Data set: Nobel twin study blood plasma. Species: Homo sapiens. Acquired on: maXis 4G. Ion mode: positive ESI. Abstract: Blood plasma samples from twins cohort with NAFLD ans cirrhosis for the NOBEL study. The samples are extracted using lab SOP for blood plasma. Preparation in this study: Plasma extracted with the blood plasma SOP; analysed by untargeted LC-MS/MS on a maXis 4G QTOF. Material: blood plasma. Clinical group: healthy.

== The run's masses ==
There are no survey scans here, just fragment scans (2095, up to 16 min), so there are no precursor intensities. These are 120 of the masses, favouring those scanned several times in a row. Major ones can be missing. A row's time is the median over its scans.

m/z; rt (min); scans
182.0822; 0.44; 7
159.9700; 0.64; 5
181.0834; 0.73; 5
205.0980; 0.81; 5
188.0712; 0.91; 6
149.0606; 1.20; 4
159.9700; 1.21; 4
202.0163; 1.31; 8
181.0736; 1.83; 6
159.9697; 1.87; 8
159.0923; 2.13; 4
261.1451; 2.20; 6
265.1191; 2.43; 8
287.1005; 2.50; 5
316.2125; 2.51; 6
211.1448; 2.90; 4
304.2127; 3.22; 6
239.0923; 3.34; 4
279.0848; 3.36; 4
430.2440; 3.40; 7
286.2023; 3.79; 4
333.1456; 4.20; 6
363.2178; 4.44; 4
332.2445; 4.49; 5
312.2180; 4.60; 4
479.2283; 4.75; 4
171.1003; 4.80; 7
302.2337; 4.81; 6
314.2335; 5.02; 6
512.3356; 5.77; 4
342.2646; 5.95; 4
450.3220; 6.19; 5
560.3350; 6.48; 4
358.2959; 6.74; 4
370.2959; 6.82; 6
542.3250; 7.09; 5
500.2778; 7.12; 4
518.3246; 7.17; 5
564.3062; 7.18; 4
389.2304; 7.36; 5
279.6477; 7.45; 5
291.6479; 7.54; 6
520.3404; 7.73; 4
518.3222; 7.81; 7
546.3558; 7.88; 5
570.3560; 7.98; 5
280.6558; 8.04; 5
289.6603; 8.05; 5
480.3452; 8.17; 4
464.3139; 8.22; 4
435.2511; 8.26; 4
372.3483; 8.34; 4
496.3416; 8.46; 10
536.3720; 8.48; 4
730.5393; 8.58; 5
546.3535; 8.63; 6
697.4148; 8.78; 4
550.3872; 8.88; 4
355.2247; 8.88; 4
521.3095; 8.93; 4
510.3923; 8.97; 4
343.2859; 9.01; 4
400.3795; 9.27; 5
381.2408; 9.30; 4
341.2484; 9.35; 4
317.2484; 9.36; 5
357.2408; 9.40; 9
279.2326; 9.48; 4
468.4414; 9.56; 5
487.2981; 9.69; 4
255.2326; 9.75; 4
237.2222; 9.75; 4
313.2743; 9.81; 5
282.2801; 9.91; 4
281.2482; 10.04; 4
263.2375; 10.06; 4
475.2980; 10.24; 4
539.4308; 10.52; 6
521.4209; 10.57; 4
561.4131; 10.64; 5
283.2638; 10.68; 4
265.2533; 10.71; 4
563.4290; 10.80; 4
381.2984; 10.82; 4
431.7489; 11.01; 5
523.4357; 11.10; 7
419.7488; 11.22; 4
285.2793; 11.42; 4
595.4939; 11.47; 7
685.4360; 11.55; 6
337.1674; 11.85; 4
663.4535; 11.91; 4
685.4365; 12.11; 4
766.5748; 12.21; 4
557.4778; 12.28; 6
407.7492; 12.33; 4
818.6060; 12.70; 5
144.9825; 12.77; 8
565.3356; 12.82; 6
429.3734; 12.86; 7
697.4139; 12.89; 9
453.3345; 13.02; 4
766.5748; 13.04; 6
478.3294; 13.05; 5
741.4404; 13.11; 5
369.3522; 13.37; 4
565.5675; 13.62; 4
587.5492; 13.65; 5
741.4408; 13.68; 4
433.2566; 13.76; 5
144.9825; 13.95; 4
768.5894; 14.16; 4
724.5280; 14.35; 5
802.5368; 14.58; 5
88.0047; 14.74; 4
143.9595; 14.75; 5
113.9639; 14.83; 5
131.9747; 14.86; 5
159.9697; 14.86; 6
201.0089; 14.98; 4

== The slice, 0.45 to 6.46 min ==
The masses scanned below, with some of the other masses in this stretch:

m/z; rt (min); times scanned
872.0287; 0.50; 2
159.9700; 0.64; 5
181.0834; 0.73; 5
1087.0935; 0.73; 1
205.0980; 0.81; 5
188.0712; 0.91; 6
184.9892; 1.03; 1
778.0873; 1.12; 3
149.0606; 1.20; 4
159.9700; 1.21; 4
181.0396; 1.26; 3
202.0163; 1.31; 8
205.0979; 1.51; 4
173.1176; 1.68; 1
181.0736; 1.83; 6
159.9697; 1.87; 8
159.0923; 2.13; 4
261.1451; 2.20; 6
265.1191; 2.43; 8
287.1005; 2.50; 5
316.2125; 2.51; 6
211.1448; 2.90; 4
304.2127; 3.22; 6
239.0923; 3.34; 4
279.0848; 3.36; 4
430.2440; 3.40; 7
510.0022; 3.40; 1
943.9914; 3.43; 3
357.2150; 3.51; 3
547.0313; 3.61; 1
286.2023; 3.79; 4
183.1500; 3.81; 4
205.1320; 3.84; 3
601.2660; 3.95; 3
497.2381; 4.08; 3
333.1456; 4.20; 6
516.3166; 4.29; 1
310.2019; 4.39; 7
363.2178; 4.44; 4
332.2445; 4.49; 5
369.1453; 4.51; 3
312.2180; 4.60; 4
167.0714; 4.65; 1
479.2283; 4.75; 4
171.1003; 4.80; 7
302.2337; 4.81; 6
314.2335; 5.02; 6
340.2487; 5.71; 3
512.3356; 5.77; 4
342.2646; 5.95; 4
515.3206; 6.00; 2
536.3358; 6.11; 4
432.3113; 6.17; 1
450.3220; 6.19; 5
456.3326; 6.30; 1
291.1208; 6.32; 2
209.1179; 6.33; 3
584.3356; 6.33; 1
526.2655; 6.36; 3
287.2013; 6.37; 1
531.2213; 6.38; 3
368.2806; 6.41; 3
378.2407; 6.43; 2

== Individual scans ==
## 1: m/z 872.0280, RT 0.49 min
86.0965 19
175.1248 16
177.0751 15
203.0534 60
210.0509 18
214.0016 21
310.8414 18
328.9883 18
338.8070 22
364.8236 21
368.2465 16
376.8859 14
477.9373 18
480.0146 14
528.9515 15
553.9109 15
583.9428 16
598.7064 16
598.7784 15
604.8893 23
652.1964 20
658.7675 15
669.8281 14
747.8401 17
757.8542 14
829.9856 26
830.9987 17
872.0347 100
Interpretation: Precursor loses C3H6 to 829.9856. By mass alone: 86.0965 C5H12N+. No formula scored well. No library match.

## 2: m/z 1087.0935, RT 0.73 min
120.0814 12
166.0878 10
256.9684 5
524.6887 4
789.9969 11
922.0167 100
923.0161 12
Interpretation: By mass alone: 166.0878 C9H12NO2+, 120.0814 C8H10N+. No formula scored well. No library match.

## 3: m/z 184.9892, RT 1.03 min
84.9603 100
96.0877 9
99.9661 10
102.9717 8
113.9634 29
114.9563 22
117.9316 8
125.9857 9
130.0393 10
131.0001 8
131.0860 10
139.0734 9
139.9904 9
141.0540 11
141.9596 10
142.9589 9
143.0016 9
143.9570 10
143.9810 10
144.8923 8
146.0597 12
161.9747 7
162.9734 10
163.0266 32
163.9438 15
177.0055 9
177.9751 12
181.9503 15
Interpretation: Likely inorganic or metal-containing ion. (p = 0.65)

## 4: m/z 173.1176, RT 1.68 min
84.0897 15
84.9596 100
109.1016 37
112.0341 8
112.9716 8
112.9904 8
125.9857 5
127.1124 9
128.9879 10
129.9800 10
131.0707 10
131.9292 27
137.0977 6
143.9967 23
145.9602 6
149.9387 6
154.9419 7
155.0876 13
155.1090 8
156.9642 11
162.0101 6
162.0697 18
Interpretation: Likely formula C9H16O3 ([M+H]+, ion C9H17O3+). Some main peaks are unassigned, so the spectrum may be mixed.

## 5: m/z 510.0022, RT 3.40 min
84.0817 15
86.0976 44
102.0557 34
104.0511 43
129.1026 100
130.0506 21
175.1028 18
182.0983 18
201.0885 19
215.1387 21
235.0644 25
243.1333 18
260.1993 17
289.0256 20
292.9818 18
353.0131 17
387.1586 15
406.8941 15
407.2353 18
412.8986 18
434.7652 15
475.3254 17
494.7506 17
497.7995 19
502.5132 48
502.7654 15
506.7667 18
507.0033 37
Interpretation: By mass alone: 130.0506 C5H8NO3+, 102.0557 C4H8NO2+, 86.0976 C5H12N+, 84.0817 C5H10N+. No formula scored well. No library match.

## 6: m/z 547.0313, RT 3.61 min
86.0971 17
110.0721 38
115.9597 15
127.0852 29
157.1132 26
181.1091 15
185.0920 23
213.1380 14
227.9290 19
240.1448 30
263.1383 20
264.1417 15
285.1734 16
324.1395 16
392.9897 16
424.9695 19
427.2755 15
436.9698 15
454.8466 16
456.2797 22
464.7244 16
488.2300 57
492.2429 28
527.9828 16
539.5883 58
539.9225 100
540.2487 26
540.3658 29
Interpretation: By mass alone: 86.0971 C5H12N+. No formula scored well. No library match.

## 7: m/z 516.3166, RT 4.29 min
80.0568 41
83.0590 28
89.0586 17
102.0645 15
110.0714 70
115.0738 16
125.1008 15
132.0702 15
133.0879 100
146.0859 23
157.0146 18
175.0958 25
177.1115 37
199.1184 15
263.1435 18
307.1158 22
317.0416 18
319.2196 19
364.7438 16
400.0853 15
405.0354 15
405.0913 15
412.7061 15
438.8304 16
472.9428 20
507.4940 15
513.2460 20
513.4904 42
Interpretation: By mass alone: 110.0714 C5H8N3+. No formula scored well. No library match.

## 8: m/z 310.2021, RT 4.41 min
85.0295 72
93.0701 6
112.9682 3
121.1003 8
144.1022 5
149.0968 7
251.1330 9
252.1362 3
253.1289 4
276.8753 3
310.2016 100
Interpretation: The ion is C17H28NO4+. (p = 0.99).
Peaks: 310.2016 C17H28NO4+ (precursor); 149.0968 C10H13O+; 144.1022 C7H14NO2+; 93.0701 C7H9+; 85.0295 C4H5O2+

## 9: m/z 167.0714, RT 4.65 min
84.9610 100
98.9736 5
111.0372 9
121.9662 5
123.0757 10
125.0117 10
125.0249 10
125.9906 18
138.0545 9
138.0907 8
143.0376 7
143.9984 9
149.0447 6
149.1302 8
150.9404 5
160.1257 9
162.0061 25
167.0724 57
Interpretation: Tentative composition C9H11O3+. This scan alone may not settle the call. Some main peaks are unassigned, so the spectrum may be mixed.

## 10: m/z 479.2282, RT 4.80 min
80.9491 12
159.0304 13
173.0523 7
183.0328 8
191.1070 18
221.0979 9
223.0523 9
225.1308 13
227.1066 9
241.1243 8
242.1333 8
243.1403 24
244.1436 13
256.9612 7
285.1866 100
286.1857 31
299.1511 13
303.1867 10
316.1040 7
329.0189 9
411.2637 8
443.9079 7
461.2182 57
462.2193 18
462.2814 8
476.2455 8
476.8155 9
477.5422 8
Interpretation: The ion is C25H35O9+. (p = 0.91).
Candidates for C25H34O9 [M+H]+, with the chance of each: 4-methoxy-17beta-estradiol 3-O-(beta-glucuronate), COc1c(OC2OC(C(=O)O)C(O)C(O)C2O)ccc2c1CCC1C2CCC2(C)C(O)CCC12 (0.07); 2-methoxy-17beta-estradiol 3-O-(beta-glucuronate), COc1cc2c(cc1OC1OC(C(=O)O)C(O)C(O)C1O)CCC1C2CCC2(C)C(O)CCC12 (0.06); other (0.87)
Peaks: 461.2182 C25H33O8+; 299.1511 C15H23O6+; 285.1866 C19H25O2+; 243.1403 C16H19O2+; 241.1243 C16H17O2+; 227.1066 C15H15O2+; 221.0979 C16H13O+; 191.1070 C12H15O2+; 159.0304 C6H7O5+

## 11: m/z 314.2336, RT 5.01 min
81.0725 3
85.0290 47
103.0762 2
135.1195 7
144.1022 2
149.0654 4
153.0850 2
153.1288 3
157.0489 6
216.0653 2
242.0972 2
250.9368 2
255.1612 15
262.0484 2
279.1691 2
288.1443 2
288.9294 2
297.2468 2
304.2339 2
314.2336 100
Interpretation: acylcarnitine; CAR 10:1; C17H31NO4; [M+H]+.
Peaks: 314.2336 C17H32NO4+ (precursor); 255.1612 C14H23O4+; 153.1288 C10H17O+; 144.1022 C7H14NO2+; 103.0762 C5H11O2+; 85.0290 C4H5O2+

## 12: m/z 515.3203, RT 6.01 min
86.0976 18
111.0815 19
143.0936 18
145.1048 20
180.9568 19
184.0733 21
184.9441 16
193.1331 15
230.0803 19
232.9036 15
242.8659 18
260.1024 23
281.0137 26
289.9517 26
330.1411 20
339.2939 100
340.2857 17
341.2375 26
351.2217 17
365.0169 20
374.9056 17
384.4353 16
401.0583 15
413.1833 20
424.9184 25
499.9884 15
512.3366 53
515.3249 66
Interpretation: By mass alone: 111.0815 C7H11O+, 86.0976 C5H12N+. No formula scored well. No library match.

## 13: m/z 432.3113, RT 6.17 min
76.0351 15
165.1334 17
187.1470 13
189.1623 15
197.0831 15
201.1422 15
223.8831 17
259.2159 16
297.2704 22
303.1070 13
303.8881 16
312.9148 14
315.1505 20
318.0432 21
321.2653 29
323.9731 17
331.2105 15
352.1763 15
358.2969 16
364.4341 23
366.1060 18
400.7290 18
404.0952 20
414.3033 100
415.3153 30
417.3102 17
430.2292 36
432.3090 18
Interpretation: The ion is C26H42NO4+. Some main peaks are unassigned, so the spectrum may be mixed.

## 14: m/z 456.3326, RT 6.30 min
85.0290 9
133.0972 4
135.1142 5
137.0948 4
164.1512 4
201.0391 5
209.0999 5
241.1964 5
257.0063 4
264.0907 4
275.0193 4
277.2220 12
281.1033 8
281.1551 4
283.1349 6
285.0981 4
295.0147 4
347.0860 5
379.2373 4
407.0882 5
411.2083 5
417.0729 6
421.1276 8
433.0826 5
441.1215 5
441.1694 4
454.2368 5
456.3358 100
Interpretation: Tentative composition C25H46NO6+. This scan alone may not settle the call.

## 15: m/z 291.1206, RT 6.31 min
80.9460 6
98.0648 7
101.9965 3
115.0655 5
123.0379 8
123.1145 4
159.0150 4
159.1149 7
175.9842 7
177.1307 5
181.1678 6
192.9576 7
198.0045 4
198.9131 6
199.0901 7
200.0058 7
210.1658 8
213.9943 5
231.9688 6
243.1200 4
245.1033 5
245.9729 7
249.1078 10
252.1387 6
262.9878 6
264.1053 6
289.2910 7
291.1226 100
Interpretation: The ion is C14H20NaO5+. Another ion of the same compound would help confirm this.

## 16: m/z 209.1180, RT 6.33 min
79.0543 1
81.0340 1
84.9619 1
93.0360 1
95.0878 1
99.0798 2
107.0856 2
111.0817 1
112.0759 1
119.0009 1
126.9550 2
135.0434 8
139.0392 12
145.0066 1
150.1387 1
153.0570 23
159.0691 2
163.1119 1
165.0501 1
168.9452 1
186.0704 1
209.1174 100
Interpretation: The ion is C12H17O3+. This scan alone may not settle the call.

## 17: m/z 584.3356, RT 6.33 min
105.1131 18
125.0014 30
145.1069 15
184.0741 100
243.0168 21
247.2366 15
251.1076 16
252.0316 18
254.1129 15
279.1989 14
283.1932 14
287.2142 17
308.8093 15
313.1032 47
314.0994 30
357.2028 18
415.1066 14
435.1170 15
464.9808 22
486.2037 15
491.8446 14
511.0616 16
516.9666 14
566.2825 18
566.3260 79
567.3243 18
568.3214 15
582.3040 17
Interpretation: Tentative composition C30H51NO8P+.

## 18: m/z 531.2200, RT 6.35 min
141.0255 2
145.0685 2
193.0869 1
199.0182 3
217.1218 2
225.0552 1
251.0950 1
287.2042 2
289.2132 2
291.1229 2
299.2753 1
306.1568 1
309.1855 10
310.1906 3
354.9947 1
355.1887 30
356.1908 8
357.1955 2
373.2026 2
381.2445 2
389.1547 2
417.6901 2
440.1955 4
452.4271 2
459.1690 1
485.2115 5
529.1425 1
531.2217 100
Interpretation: Tentative composition C26H36NaO10+. (p = 0.80).
Peaks: 531.2217 C26H36NaO10+ (precursor); 373.2026 C22H29O5+; 355.1887 C20H28NaO4+; 225.0552 C14H9O3+; 217.1218 C12H18NaO2+; 193.0869 C11H13O3+

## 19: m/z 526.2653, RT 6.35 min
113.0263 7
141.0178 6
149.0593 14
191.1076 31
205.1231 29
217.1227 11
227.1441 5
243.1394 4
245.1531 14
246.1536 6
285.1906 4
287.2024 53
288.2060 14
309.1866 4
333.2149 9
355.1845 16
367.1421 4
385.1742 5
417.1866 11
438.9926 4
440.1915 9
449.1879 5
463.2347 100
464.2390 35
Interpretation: Likely formula C26H36O10 ([M+NH4]+, ion C26H40NO10+). (p = 0.87).
Peaks: 463.2347 C25H35O8+; 440.1915 C21H30NO9+; 367.1421 C18H23O8+; 287.2024 C19H27O2+; 243.1394 C16H19O2+; 227.1441 C16H19O+; 217.1227 C14H17O2+; 205.1231 C13H17O2+; 191.1076 C12H15O2+

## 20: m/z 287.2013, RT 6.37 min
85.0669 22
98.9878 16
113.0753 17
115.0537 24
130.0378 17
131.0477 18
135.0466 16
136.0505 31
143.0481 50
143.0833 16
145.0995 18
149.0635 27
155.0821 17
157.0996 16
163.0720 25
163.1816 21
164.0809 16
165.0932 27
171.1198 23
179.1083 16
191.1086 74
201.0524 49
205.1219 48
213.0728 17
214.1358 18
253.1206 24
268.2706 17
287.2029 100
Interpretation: Tentative composition C19H27O2+. This scan alone may not settle the call.

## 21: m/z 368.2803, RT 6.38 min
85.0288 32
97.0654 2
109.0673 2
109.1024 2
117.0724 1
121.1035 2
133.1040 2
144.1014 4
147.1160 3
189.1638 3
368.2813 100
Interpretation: The ion is C21H38NO4+. This scan alone may not settle the call. (p = 0.97).
Peaks: 368.2813 C21H38NO4+ (precursor); 189.1638 C14H21+; 109.1024 C8H13+; 97.0654 C6H9O+; 85.0288 C4H5O2+

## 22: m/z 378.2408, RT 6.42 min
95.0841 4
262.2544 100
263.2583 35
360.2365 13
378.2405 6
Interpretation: The ion is C18H37NO5P+. This scan alone may not settle the call. Some main peaks are unassigned, so the spectrum may be mixed.

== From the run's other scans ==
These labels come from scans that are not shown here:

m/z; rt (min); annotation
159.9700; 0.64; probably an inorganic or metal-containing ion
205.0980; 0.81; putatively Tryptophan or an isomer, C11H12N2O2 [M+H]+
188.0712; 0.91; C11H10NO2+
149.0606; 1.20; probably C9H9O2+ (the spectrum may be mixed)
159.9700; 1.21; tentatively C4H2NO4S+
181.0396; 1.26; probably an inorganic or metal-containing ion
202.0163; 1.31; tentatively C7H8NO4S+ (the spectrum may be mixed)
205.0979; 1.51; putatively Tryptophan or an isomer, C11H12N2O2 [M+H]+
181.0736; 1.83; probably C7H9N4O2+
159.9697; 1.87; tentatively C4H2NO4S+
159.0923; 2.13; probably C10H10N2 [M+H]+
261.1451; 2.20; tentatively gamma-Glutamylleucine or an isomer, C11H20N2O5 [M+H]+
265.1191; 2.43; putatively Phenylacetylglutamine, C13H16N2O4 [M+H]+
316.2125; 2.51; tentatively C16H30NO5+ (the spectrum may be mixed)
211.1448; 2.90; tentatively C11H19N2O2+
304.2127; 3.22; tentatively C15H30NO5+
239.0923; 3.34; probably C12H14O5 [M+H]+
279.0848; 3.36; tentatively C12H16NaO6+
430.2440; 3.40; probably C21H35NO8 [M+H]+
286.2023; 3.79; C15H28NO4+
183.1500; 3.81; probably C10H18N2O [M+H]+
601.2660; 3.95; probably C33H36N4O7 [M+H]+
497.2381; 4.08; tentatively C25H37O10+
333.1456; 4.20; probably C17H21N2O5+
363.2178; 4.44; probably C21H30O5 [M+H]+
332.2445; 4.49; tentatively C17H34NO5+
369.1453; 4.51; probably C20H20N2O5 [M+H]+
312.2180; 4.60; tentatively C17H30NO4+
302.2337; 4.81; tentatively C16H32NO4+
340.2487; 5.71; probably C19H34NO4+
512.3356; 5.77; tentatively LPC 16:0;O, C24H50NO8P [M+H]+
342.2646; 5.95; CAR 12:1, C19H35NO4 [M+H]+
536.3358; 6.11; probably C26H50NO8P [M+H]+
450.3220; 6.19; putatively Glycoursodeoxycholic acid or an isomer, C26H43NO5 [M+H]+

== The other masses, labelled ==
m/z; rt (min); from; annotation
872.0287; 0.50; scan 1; unknown
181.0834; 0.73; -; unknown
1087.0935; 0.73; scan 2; unknown
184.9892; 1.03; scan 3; probably an inorganic or metal-containing ion
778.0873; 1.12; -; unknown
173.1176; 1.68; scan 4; probably C9H16O3 [M+H]+ (the spectrum may be mixed)
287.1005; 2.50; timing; probably [M+Na]+ of the molecule that gives 265.1191 (putatively Phenylacetylglutamine)
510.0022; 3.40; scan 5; unknown
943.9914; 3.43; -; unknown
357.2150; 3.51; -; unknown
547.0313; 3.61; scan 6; unknown
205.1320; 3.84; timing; probably [M+Na]+ of the molecule that gives 183.1500 (C10H18N2O)
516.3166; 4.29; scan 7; unknown
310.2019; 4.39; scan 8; C17H28NO4+
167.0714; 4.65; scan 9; tentatively C9H11O3+ (the spectrum may be mixed)
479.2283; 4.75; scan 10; C25H35O9+
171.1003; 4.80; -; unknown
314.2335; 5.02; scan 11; CAR 10:1, C17H31NO4 [M+H]+
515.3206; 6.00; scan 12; unknown
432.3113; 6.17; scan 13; probably C26H42NO4+ (the spectrum may be mixed)
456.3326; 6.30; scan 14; tentatively C25H46NO6+
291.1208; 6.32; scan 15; probably C14H20NaO5+
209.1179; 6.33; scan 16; probably C12H17O3+
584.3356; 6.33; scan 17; tentatively C30H51NO8P+
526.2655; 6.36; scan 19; probably C26H36O10 [M+NH4]+
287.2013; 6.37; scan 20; tentatively C19H27O2+
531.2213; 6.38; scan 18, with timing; probably [M+Na]+ of the molecule that gives 526.2655 (C26H36O10)
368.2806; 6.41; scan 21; probably C21H38NO4+
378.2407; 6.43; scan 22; probably C18H37NO5P+ (the spectrum may be mixed)

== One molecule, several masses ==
- At 2.43 min, 2 masses probably come from one molecule, putatively Phenylacetylglutamine (C13H16N2O4): 265.1191 [M+H]+ and 287.1005 [M+Na]+.
- At 3.81 min, 2 masses probably come from one molecule, C10H18N2O: 183.1500 [M+H]+ and 205.1320 [M+Na]+.
- At 6.36 min, 2 masses probably come from one molecule, C26H36O10: 526.2655 [M+NH4]+ and 531.2213 [M+Na]+.